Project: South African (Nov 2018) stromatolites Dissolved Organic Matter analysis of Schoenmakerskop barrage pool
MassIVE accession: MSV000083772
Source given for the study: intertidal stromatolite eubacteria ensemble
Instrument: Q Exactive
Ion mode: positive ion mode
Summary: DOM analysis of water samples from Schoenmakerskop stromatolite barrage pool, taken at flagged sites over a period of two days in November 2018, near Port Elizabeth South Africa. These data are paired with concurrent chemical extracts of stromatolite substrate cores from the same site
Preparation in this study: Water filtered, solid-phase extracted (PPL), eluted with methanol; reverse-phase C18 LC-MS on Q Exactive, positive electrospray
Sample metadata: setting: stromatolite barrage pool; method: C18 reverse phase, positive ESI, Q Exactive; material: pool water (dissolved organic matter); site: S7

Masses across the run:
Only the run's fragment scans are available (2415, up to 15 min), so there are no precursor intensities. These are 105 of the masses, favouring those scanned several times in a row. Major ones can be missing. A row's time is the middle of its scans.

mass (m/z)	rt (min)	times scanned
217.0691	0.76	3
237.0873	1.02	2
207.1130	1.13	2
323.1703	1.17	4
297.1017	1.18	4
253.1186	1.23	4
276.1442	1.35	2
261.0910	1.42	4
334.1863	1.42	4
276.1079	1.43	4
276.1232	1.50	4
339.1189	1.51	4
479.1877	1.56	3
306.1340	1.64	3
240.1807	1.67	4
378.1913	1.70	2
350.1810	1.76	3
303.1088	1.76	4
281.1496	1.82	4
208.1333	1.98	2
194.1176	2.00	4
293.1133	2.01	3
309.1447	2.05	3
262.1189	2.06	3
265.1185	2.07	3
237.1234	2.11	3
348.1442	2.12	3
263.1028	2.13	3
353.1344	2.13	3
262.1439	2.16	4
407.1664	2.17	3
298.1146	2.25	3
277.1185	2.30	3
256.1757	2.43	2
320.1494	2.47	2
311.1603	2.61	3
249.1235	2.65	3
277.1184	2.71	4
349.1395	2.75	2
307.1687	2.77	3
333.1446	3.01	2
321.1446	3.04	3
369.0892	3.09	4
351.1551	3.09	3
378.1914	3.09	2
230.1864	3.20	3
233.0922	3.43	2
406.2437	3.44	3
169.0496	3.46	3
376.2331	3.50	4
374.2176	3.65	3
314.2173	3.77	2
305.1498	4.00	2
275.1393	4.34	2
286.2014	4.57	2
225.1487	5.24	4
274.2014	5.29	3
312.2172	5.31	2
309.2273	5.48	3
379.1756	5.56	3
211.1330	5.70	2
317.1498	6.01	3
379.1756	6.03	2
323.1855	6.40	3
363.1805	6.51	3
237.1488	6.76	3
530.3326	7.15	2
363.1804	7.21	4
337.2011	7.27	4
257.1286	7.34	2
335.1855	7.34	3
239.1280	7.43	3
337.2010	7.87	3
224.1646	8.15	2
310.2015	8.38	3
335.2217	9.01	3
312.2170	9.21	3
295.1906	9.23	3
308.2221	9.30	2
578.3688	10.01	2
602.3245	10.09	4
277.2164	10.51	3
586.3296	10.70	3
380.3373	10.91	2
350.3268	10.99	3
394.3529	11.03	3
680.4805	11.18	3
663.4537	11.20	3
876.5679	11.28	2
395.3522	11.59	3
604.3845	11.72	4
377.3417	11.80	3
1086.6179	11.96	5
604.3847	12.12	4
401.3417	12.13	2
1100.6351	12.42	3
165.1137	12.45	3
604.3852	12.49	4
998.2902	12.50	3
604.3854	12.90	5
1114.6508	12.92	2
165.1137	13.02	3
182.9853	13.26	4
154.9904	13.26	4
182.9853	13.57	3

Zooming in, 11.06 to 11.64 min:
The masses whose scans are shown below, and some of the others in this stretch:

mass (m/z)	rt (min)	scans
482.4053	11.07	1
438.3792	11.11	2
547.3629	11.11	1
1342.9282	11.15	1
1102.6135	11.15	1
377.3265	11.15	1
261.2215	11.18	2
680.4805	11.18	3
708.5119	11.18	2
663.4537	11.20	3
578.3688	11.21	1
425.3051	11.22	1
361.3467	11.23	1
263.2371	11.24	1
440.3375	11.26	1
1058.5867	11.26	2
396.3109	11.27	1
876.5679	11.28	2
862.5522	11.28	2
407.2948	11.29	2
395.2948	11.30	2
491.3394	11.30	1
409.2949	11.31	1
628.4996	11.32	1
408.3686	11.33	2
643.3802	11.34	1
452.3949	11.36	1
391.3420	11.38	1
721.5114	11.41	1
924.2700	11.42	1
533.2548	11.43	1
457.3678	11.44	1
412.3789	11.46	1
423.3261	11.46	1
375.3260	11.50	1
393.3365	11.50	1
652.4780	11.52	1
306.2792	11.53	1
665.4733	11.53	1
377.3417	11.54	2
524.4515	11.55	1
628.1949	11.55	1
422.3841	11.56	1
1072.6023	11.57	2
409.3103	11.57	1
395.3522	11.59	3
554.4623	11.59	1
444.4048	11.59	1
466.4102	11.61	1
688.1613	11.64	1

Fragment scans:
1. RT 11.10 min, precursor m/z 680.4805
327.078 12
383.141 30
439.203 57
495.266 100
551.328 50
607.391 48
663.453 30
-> Likely Tris(2,4-di-tert-butylphenyl)phosphate, CC(C)(C)c1ccc(OP(=O)(Oc2ccc(C(C)(C)C)cc2C(C)(C)C)Oc2ccc(C(C)(C)C)cc2C(C)(C)C)c(C(C)(C)C)c1 (C42H63O4P, [M+NH4]+). Confidence 0.84.
Peak assignments: 663.453 = C42H64O4P+ (NH3 lost); 607.391 = C38H56O4P+ (C4H11N lost); 551.328 = C34H48O4P+; 495.266 = C30H40O4P+; 439.203 = C26H32O4P+; 383.141 = C22H24O4P+; 327.078 = C18H16O4P+
Ranked candidates for C42H63O4P [M+NH4]+: Tris(2,4-di-tert-butylphenyl)phosphate, CC(C)(C)c1ccc(OP(=O)(Oc2ccc(C(C)(C)C)cc2C(C)(C)C)Oc2ccc(C(C)(C)C)cc2C(C)(C)C)c(C(C)(C)C)c1: 0.84; other: 0.16

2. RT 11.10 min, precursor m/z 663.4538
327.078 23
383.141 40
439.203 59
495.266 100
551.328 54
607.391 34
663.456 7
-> Elutes with scan 1, and the two masses fit one molecule, C42H63O4P, as [M+NH4]+ there and [M+H]+ here. [M+H]+ of Tris(2,4-di-tert-butylphenyl)phosphate (C42H63O4P); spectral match. CC(C)(C)c1ccc(OP(=O)(Oc2ccc(C(C)(C)C)cc2C(C)(C)C)Oc2ccc(C(C)(C)C)cc2C(C)(C)C)c(C(C)(C)C)c1.
Peak assignments: 663.456 = C42H64O4P+ (precursor); 607.391 = C38H56O4P+ (C4H8 lost); 551.328 = C34H48O4P+; 495.266 = C30H40O4P+; 439.203 = C26H32O4P+; 383.141 = C22H24O4P+

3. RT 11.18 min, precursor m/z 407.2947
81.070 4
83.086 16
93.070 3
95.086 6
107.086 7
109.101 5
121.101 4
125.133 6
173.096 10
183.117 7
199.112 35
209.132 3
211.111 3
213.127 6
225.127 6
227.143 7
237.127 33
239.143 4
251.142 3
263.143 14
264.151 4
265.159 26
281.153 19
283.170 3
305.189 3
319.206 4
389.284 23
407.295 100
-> Composition C28H39O2+; not identified further. Confidence 0.97.
Peak assignments: 407.295 = C28H39O2+ (precursor); 389.284 = C28H37O+ (H2O lost); 319.206 = C23H27O+ (C5H12O lost); 305.189 = C22H25O+; 283.170 = C19H23O2+; 281.153 = C19H21O2+; 265.159 = C19H21O+; 264.151 = C19H20O+•; 263.143 = C19H19O+; 251.142 = C18H19O+; 239.143 = C17H19O+; 237.127 = C17H17O+; 227.143 = C16H19O+; 225.127 = C16H17O+; 213.127 = C15H17O+; 211.111 = C15H15O+; 209.132 = C16H17+; 199.112 = C14H15O+; 183.117 = C14H15+; 173.096 = C12H13O+; 125.133 = C9H17+; 109.101 = C8H13+; 107.086 = C8H11+; 95.086 = C7H11+; 93.070 = C7H9+; 83.086 = C6H11+; 81.070 = C6H9+

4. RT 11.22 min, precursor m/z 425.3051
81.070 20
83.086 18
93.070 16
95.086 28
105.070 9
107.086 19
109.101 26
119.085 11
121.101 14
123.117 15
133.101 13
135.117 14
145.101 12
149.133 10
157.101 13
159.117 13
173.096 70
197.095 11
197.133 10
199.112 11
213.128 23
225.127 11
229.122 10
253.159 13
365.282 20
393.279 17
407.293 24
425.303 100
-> Composition C28H41O3+; not identified further. Confidence 1.00.
Peak assignments: 425.303 = C28H41O3+ (precursor); 393.279 = C27H37O2+ (CH4O lost); 253.159 = C18H21O+; 229.122 = C15H17O2+; 225.127 = C16H17O+; 213.128 = C15H17O+; 199.112 = C14H15O+; 197.133 = C15H17+; 197.095 = C14H13O+; 173.096 = C12H13O+; 159.117 = C12H15+; 157.101 = C12H13+; 149.133 = C11H17+; 135.117 = C10H15+; 123.117 = C9H15+; 119.085 = C9H11+; 109.101 = C8H13+; 107.086 = C8H11+; 105.070 = C8H9+; 95.086 = C7H11+; 93.070 = C7H9+; 83.086 = C6H11+; 81.070 = C6H9+

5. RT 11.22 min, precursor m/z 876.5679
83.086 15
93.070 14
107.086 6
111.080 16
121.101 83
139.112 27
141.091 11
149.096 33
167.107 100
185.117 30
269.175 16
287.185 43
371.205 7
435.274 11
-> Tentative composition C45H82NO15+. Confidence 0.82.
Peak assignments: 435.274 = C25H39O6+; 371.205 = C19H31O7+; 287.185 = C15H27O5+; 269.175 = C15H25O4+; 185.117 = C10H17O3+; 167.107 = C10H15O2+; 149.096 = C10H13O+; 141.091 = C8H13O2+; 139.112 = C9H15O+; 111.080 = C7H11O+; 107.086 = C8H11+; 93.070 = C7H9+; 83.086 = C6H11+

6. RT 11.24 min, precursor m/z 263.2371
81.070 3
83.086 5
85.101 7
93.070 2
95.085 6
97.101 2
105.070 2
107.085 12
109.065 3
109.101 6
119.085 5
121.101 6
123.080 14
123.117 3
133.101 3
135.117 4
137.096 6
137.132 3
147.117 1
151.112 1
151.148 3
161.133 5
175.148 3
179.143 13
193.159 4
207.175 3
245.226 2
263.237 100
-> Composition C18H31O+; not identified further. Confidence 1.00.
Peak assignments: 263.237 = C18H31O+ (precursor); 245.226 = C18H29+ (H2O lost); 207.175 = C14H23O+ (C4H8 lost); 193.159 = C13H21O+ (C5H10 lost); 179.143 = C12H19O+ (C6H12 lost); 175.148 = C13H19+ (C5H12O lost); 161.133 = C12H17+; 151.148 = C11H19+; 151.112 = C10H15O+; 147.117 = C11H15+; 137.132 = C10H17+; 137.096 = C9H13O+; 135.117 = C10H15+; 123.117 = C9H15+; 119.085 = C9H11+; 109.101 = C8H13+; 109.065 = C7H9O+; 107.085 = C8H11+; 105.070 = C8H9+; 97.101 = C7H13+; 95.085 = C7H11+; 93.070 = C7H9+; 85.101 = C6H13+; 83.086 = C6H11+; 81.070 = C6H9+

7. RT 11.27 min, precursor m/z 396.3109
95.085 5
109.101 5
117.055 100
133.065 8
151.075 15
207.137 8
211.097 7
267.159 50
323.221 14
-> Ion C23H42NO4+, likely [M+NH4]+ of C23H38O4; structure open. Confidence 0.94. Likely class: Benzene and substituted derivatives.
Peak assignments: 323.221 = C19H31O4+ (C4H11N lost); 267.159 = C15H23O4+; 211.097 = C11H15O4+; 207.137 = C13H19O2+; 151.075 = C9H11O2+; 133.065 = C9H9O+; 117.055 = C5H9O3+; 109.101 = C8H13+; 95.085 = C7H11+

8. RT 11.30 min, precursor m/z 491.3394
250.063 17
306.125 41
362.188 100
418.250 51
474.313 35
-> Tentative composition C28H48N2O3P+. Another ion of the same compound would help confirm this. Confidence 0.67.
Peak assignments: 474.313 = C28H45NO3P+ (NH3 lost); 418.250 = C24H37NO3P+ (C4H11N lost); 362.188 = C20H29NO3P+; 306.125 = C16H21NO3P+; 250.063 = C12H13NO3P+

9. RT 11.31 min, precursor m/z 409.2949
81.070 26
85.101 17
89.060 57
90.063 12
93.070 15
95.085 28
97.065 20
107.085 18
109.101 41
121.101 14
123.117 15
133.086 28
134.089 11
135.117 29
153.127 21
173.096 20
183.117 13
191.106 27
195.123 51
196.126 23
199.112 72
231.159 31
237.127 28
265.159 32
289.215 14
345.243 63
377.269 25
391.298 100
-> Ion C24H41O5+, likely [M+H]+ of C24H40O5; structure open. A better scan would help confirm this. Confidence 0.84.
Peak assignments: 377.269 = C23H37O4+ (CH4O lost); 345.243 = C22H33O3+; 289.215 = C19H29O2+; 231.159 = C12H23O4+; 199.112 = C14H15O+; 195.123 = C8H19O5+; 191.106 = C12H15O2+; 183.117 = C14H15+; 173.096 = C12H13O+; 153.127 = C10H17O+; 135.117 = C10H15+; 123.117 = C9H15+; 109.101 = C8H13+; 107.085 = C8H11+; 97.065 = C6H9O+; 95.085 = C7H11+; 93.070 = C7H9+; 85.101 = C6H13+; 81.070 = C6H9+

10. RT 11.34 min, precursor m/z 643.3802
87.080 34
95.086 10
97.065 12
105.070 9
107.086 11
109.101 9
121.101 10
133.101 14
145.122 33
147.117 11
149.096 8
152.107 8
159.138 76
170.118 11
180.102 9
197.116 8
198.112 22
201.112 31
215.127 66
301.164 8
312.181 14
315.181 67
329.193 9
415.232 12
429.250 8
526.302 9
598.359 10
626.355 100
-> Neutral losses: NH3 to 626.355, CH3NO to 598.359. Ranked ion formulas (unconfirmed): C32H55N2O11+ 0.86. If C32H55N2O11+: peaks explained: 626.355 C32H52NO11+, 598.359 C31H52NO10+, 526.302 C27H44NO9+, 415.232 C21H35O8+, 315.181 C16H27O6+, 312.181 C16H26NO5+, 301.164 C15H25O6+, 215.127 C11H19O4+, 201.112 C10H17O4+, 198.112 C10H16NO3+, 180.102 C10H14NO2+, 170.118 C9H16NO2+, 159.138 C9H19O2+, 152.107 C9H14NO+, 149.096 C10H13O+, 147.117 C11H15+, 145.122 C8H17O2+, 109.101 C8H13+, 107.086 C8H11+, 105.070 C8H9+, 97.065 C6H9O+, 95.086 C7H11+, 87.080 C5H11O+.

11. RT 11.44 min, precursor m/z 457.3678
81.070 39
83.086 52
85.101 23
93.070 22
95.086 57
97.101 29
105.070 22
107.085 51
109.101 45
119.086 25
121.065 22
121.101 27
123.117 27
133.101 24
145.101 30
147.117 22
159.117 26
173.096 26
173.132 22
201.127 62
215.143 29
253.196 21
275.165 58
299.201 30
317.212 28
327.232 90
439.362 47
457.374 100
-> Ranked ion formulas (unconfirmed): C30H49O3+ 0.86. If C30H49O3+: peaks explained: 327.232 C22H31O2+, 317.212 C20H29O3+, 299.201 C20H27O2+, 275.165 C17H23O3+, 253.196 C19H25+, 215.143 C15H19O+, 201.127 C14H17O+, 173.132 C13H17+, 173.096 C12H13O+, 159.117 C12H15+, 147.117 C11H15+, 123.117 C9H15+, 121.065 C8H9O+, 119.086 C9H11+, 109.101 C8H13+, 107.085 C8H11+, 105.070 C8H9+, 97.101 C7H13+, 95.086 C7H11+, 93.070 C7H9+, 85.101 C6H13+, 83.086 C6H11+, 81.070 C6H9+. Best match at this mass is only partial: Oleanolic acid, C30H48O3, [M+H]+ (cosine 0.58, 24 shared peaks). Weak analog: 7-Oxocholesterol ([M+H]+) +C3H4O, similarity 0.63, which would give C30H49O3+.

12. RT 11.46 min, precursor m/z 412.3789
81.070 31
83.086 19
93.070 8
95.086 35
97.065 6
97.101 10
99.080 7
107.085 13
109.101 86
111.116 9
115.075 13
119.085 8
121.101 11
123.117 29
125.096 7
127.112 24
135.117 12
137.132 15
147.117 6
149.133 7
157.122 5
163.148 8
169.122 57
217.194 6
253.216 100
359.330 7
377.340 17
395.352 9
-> Ion C25H50NO3+, likely [M+NH4]+ of C25H46O3; structure open. Confidence 0.97.
Peak assignments: 395.352 = C25H47O3+ (NH3 lost); 377.340 = C25H45O2+ (H2O + NH3 lost); 359.330 = C25H43O+ (2 H2O + NH3 lost); 253.216 = C16H29O2+; 217.194 = C16H25+; 169.122 = C10H17O2+; 163.148 = C12H19+; 157.122 = C9H17O2+; 149.133 = C11H17+; 147.117 = C11H15+; 137.132 = C10H17+; 135.117 = C10H15+; 127.112 = C8H15O+; 125.096 = C8H13O+; 123.117 = C9H15+; 119.085 = C9H11+; 115.075 = C6H11O2+; 111.116 = C8H15+; 109.101 = C8H13+; 107.085 = C8H11+; 99.080 = C6H11O+; 97.101 = C7H13+; 97.065 = C6H9O+; 95.086 = C7H11+; 93.070 = C7H9+; 83.086 = C6H11+; 81.070 = C6H9+

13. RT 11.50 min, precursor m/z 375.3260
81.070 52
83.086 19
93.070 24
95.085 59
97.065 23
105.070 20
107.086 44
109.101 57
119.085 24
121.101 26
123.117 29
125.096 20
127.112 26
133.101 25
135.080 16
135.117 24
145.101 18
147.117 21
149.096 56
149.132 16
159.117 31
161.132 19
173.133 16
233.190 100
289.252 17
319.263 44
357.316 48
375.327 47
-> Composition C25H43O2+; not identified further. Confidence 0.94.
Peak assignments: 375.327 = C25H43O2+ (precursor); 357.316 = C25H41O+ (H2O lost); 319.263 = C21H35O2+ (C4H8 lost); 289.252 = C20H33O+ (C5H10O lost); 233.190 = C16H25O+; 173.133 = C13H17+; 161.132 = C12H17+; 159.117 = C12H15+; 149.132 = C11H17+; 149.096 = C10H13O+; 147.117 = C11H15+; 135.117 = C10H15+; 127.112 = C8H15O+; 125.096 = C8H13O+; 123.117 = C9H15+; 119.085 = C9H11+; 109.101 = C8H13+; 107.086 = C8H11+; 105.070 = C8H9+; 97.065 = C6H9O+; 95.085 = C7H11+; 93.070 = C7H9+; 83.086 = C6H11+; 81.070 = C6H9+

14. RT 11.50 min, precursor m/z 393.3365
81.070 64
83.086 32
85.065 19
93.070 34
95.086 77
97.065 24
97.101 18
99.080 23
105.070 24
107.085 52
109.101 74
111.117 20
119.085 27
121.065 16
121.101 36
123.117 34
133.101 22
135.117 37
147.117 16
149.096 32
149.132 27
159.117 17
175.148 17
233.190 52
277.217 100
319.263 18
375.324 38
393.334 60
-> Composition C25H45O3+; not identified further. Confidence 0.99.
Peak assignments: 393.334 = C25H45O3+ (precursor); 319.263 = C21H35O2+ (C4H10O lost); 277.217 = C18H29O2+; 233.190 = C16H25O+; 175.148 = C13H19+; 159.117 = C12H15+; 149.132 = C11H17+; 149.096 = C10H13O+; 147.117 = C11H15+; 135.117 = C10H15+; 123.117 = C9H15+; 121.065 = C8H9O+; 119.085 = C9H11+; 111.117 = C8H15+; 109.101 = C8H13+; 107.085 = C8H11+; 105.070 = C8H9+; 99.080 = C6H11O+; 97.101 = C7H13+; 97.065 = C6H9O+; 95.086 = C7H11+; 93.070 = C7H9+; 85.065 = C5H9O+; 83.086 = C6H11+; 81.070 = C6H9+

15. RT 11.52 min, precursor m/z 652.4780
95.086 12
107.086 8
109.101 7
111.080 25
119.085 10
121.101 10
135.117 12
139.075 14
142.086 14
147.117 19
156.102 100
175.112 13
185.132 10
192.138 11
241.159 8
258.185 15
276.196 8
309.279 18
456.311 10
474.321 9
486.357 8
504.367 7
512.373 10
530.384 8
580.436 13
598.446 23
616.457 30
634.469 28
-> Composition C37H66NO8+; not identified further. Confidence 0.97.
Peak assignments: 634.469 = C37H64NO7+ (H2O lost); 616.457 = C37H62NO6+ (2 H2O lost); 598.446 = C37H60NO5+ (3 H2O lost); 580.436 = C37H58NO4+; 309.279 = C20H37O2+; 276.196 = C17H26NO2+; 258.185 = C17H24NO+; 241.159 = C17H21O+; 192.138 = C12H18NO+; 185.132 = C14H17+; 175.112 = C12H15O+; 156.102 = C8H14NO2+; 147.117 = C11H15+; 142.086 = C7H12NO2+; 139.075 = C8H11O2+; 135.117 = C10H15+; 119.085 = C9H11+; 111.080 = C7H11O+; 109.101 = C8H13+; 107.086 = C8H11+; 95.086 = C7H11+

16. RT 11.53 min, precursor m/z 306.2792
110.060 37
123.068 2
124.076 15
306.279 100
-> Tentatively 4-(tetradecylamino)phenol, CCCCCCCCCCCCCCNc1ccc(O)cc1 or a related isomer (C20H35NO, [M+H]+). Confidence 0.61.
Peak assignments: 306.279 = C20H36NO+ (precursor); 124.076 = C7H10NO+; 110.060 = C6H8NO+

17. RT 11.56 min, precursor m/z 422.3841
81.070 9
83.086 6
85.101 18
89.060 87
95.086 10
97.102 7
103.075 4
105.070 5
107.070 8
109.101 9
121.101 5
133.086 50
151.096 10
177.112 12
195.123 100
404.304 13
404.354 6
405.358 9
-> Ion C23H52NO5+, likely [M+NH4]+ of C23H48O5; structure open. Confidence 0.93.
Peak assignments: 405.358 = C23H49O5+ (NH3 lost); 195.123 = C8H19O5+; 151.096 = C6H15O4+; 109.101 = C8H13+; 107.070 = C4H11O3+; 105.070 = C8H9+; 103.075 = C5H11O2+; 97.102 = C7H13+; 95.086 = C7H11+; 85.101 = C6H13+; 83.086 = C6H11+; 81.070 = C6H9+
Ranked candidates for C23H48O5 [M+NH4]+: 2-[2-[2-(2-pentadecoxyethoxy)ethoxy]ethoxy]ethanol, CCCCCCCCCCCCCCCOCCOCCOCCOCCO: 0.52; other: 0.48

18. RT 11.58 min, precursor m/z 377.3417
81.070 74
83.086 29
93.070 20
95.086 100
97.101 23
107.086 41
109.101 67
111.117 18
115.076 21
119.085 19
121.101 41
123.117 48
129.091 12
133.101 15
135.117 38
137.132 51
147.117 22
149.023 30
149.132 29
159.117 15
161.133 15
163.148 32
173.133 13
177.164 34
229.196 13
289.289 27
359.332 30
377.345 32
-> Elutes with scan 12, and together they fit one molecule, C25H46O3, as [M+NH4]+ there and [M+H-H2O]+ here. The ion is then C25H45O2+.
Peak assignments: 377.345 = C25H45O2+ (precursor); 359.332 = C25H43O+ (H2O lost); 289.289 = C21H37+ (C4H8O2 lost); 177.164 = C13H21+; 173.133 = C13H17+; 163.148 = C12H19+; 161.133 = C12H17+; 159.117 = C12H15+; 149.132 = C11H17+; 147.117 = C11H15+; 137.132 = C10H17+; 135.117 = C10H15+; 129.091 = C7H13O2+; 123.117 = C9H15+; 119.085 = C9H11+; 115.076 = C6H11O2+; 111.117 = C8H15+; 109.101 = C8H13+; 107.086 = C8H11+; 97.101 = C7H13+; 95.086 = C7H11+; 93.070 = C7H9+; 83.086 = C6H11+; 81.070 = C6H9+

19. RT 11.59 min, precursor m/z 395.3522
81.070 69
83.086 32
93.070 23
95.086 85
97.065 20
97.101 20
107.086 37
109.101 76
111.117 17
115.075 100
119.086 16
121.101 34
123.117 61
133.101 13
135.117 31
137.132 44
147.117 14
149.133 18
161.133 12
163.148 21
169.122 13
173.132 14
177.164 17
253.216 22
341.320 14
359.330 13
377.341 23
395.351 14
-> Tentative composition C25H47O3+. Confidence 0.79.
Peak assignments: 395.351 = C25H47O3+ (precursor); 377.341 = C25H45O2+ (H2O lost); 359.330 = C25H43O+ (2 H2O lost); 341.320 = C25H41+ (3 H2O lost); 253.216 = C16H29O2+; 177.164 = C13H21+; 173.132 = C13H17+; 169.122 = C10H17O2+; 163.148 = C12H19+; 161.133 = C12H17+; 149.133 = C11H17+; 147.117 = C11H15+; 137.132 = C10H17+; 135.117 = C10H15+; 123.117 = C9H15+; 119.086 = C9H11+; 115.075 = C6H11O2+; 111.117 = C8H15+; 109.101 = C8H13+; 107.086 = C8H11+; 97.101 = C7H13+; 97.065 = C6H9O+; 95.086 = C7H11+; 93.070 = C7H9+; 83.086 = C6H11+; 81.070 = C6H9+

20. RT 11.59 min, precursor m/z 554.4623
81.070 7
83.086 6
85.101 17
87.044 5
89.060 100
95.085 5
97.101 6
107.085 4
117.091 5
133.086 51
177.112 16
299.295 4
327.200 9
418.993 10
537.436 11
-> Ion C29H64NO8+, likely [M+NH4]+ of C29H60O8; structure open. Confidence 0.96.
Peak assignments: 537.436 = C29H61O8+ (NH3 lost); 327.200 = C14H31O8+; 299.295 = C19H39O2+; 117.091 = C6H13O2+; 107.085 = C8H11+; 97.101 = C7H13+; 95.085 = C7H11+; 87.044 = C4H7O2+; 85.101 = C6H13+; 83.086 = C6H11+; 81.070 = C6H9+
Ranked candidates for C29H60O8 [M+NH4]+: CCCCCCCCCCCCCCCOCCOCCOCCOCCOCCOCCOCCO: 0.48; other: 0.52

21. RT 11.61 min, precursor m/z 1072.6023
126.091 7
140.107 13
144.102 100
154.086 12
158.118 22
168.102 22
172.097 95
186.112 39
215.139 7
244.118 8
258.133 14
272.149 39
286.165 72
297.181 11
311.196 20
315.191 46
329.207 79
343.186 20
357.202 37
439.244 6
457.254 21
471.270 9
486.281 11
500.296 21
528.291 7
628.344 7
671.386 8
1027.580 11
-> Ion C50H86N7O18+, likely [M+NH4]+ of C50H82N6O18; structure open. Confidence 0.91.
Peak assignments: 1027.580 = C49H83N6O17+ (CH3NO lost); 500.296 = C24H42N3O8+; 486.281 = C23H40N3O8+; 471.270 = C23H39N2O8+; 457.254 = C22H37N2O8+; 357.202 = C17H29N2O6+; 343.186 = C16H27N2O6+; 329.207 = C16H29N2O5+; 315.191 = C15H27N2O5+; 311.196 = C16H27N2O4+; 297.181 = C15H25N2O4+; 286.165 = C14H24NO5+; 272.149 = C13H22NO5+; 258.133 = C12H20NO5+; 244.118 = C11H18NO5+; 215.139 = C10H19N2O3+; 186.112 = C9H16NO3+; 172.097 = C8H14NO3+; 168.102 = C9H14NO2+; 158.118 = C8H16NO2+; 154.086 = C8H12NO2+; 144.102 = C7H14NO2+; 140.107 = C8H14NO+; 126.091 = C7H12NO+

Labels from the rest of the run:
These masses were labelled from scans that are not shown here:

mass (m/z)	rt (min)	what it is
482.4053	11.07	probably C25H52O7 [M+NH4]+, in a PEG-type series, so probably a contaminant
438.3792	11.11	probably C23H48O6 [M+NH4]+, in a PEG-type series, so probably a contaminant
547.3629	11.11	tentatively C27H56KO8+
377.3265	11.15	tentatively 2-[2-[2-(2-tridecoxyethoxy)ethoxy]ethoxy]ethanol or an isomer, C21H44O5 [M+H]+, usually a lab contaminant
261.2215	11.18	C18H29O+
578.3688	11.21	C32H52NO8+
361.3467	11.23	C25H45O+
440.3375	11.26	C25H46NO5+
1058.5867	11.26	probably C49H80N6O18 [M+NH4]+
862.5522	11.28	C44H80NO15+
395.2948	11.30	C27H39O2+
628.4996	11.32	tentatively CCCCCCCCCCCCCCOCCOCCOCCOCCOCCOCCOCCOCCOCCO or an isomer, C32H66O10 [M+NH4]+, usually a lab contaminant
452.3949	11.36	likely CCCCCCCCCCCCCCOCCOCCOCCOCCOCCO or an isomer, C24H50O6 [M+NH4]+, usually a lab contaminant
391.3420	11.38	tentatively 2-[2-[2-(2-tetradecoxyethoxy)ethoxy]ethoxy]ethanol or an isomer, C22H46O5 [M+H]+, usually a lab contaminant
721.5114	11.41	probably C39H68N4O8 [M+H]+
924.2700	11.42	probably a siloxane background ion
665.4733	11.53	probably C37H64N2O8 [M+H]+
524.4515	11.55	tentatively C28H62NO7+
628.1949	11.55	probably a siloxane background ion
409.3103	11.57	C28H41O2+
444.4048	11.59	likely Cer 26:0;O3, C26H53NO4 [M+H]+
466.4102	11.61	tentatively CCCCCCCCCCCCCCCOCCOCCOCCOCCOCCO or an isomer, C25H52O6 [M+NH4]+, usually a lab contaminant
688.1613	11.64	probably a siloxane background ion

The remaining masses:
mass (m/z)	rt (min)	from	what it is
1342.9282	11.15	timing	probably [2M+NH4]+ of the molecule that gives 663.4537 (putatively Tris(2,4-di-tert-butylphenyl)phosphate), usually a lab contaminant
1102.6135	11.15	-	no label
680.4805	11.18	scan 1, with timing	probably [M+NH4]+ of the molecule that gives 663.4537 (putatively Tris(2,4-di-tert-butylphenyl)phosphate), usually a lab contaminant
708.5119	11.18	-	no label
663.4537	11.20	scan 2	putatively Tris(2,4-di-tert-butylphenyl)phosphate, C42H63O4P [M+H]+, usually a lab contaminant
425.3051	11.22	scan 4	C28H41O3+
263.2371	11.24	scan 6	C18H31O+
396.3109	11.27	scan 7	probably C23H38O4 [M+NH4]+
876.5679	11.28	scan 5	tentatively C45H82NO15+
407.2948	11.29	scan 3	C28H39O2+
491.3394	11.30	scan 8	tentatively C28H48N2O3P+
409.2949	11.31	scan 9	probably C24H40O5 [M+H]+
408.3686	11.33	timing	probably [M+NH4]+ of the molecule that gives 391.3420 (C22H46O5), usually a lab contaminant
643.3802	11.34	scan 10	no label
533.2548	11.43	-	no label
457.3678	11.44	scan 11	no label
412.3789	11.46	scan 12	probably C25H46O3 [M+NH4]+
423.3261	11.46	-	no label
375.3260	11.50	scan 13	C25H43O2+
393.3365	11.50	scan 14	C25H45O3+
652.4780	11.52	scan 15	C37H66NO8+
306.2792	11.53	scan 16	tentatively 4-(tetradecylamino)phenol or an isomer, C20H35NO [M+H]+
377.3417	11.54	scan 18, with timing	probably [M+H-H2O]+ of the molecule that gives 412.3789 (C25H46O3)
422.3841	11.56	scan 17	probably C23H48O5 [M+NH4]+
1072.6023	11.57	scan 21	probably C50H82N6O18 [M+NH4]+
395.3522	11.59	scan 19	tentatively C25H47O3+
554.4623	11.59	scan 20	probably C29H60O8 [M+NH4]+

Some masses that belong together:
- At 11.20 min, 3 masses probably come from one molecule, putatively Tris(2,4-di-tert-butylphenyl)phosphate (C42H63O4P), usually a lab contaminant: 663.4537 [M+H]+, 680.4805 [M+NH4]+ and 1342.9282 [2M+NH4]+.
- At 11.38 min, 2 masses probably come from one molecule, tentatively 2-[2-[2-(2-tetradecoxyethoxy)ethoxy]ethoxy]ethanol or an isomer (C22H46O5), usually a lab contaminant: 391.3420 [M+H]+ and 408.3686 [M+NH4]+.
- At 11.46 min, 2 masses probably come from one molecule, C25H46O3: 412.3789 [M+NH4]+ and 377.3417 [M+H-H2O]+.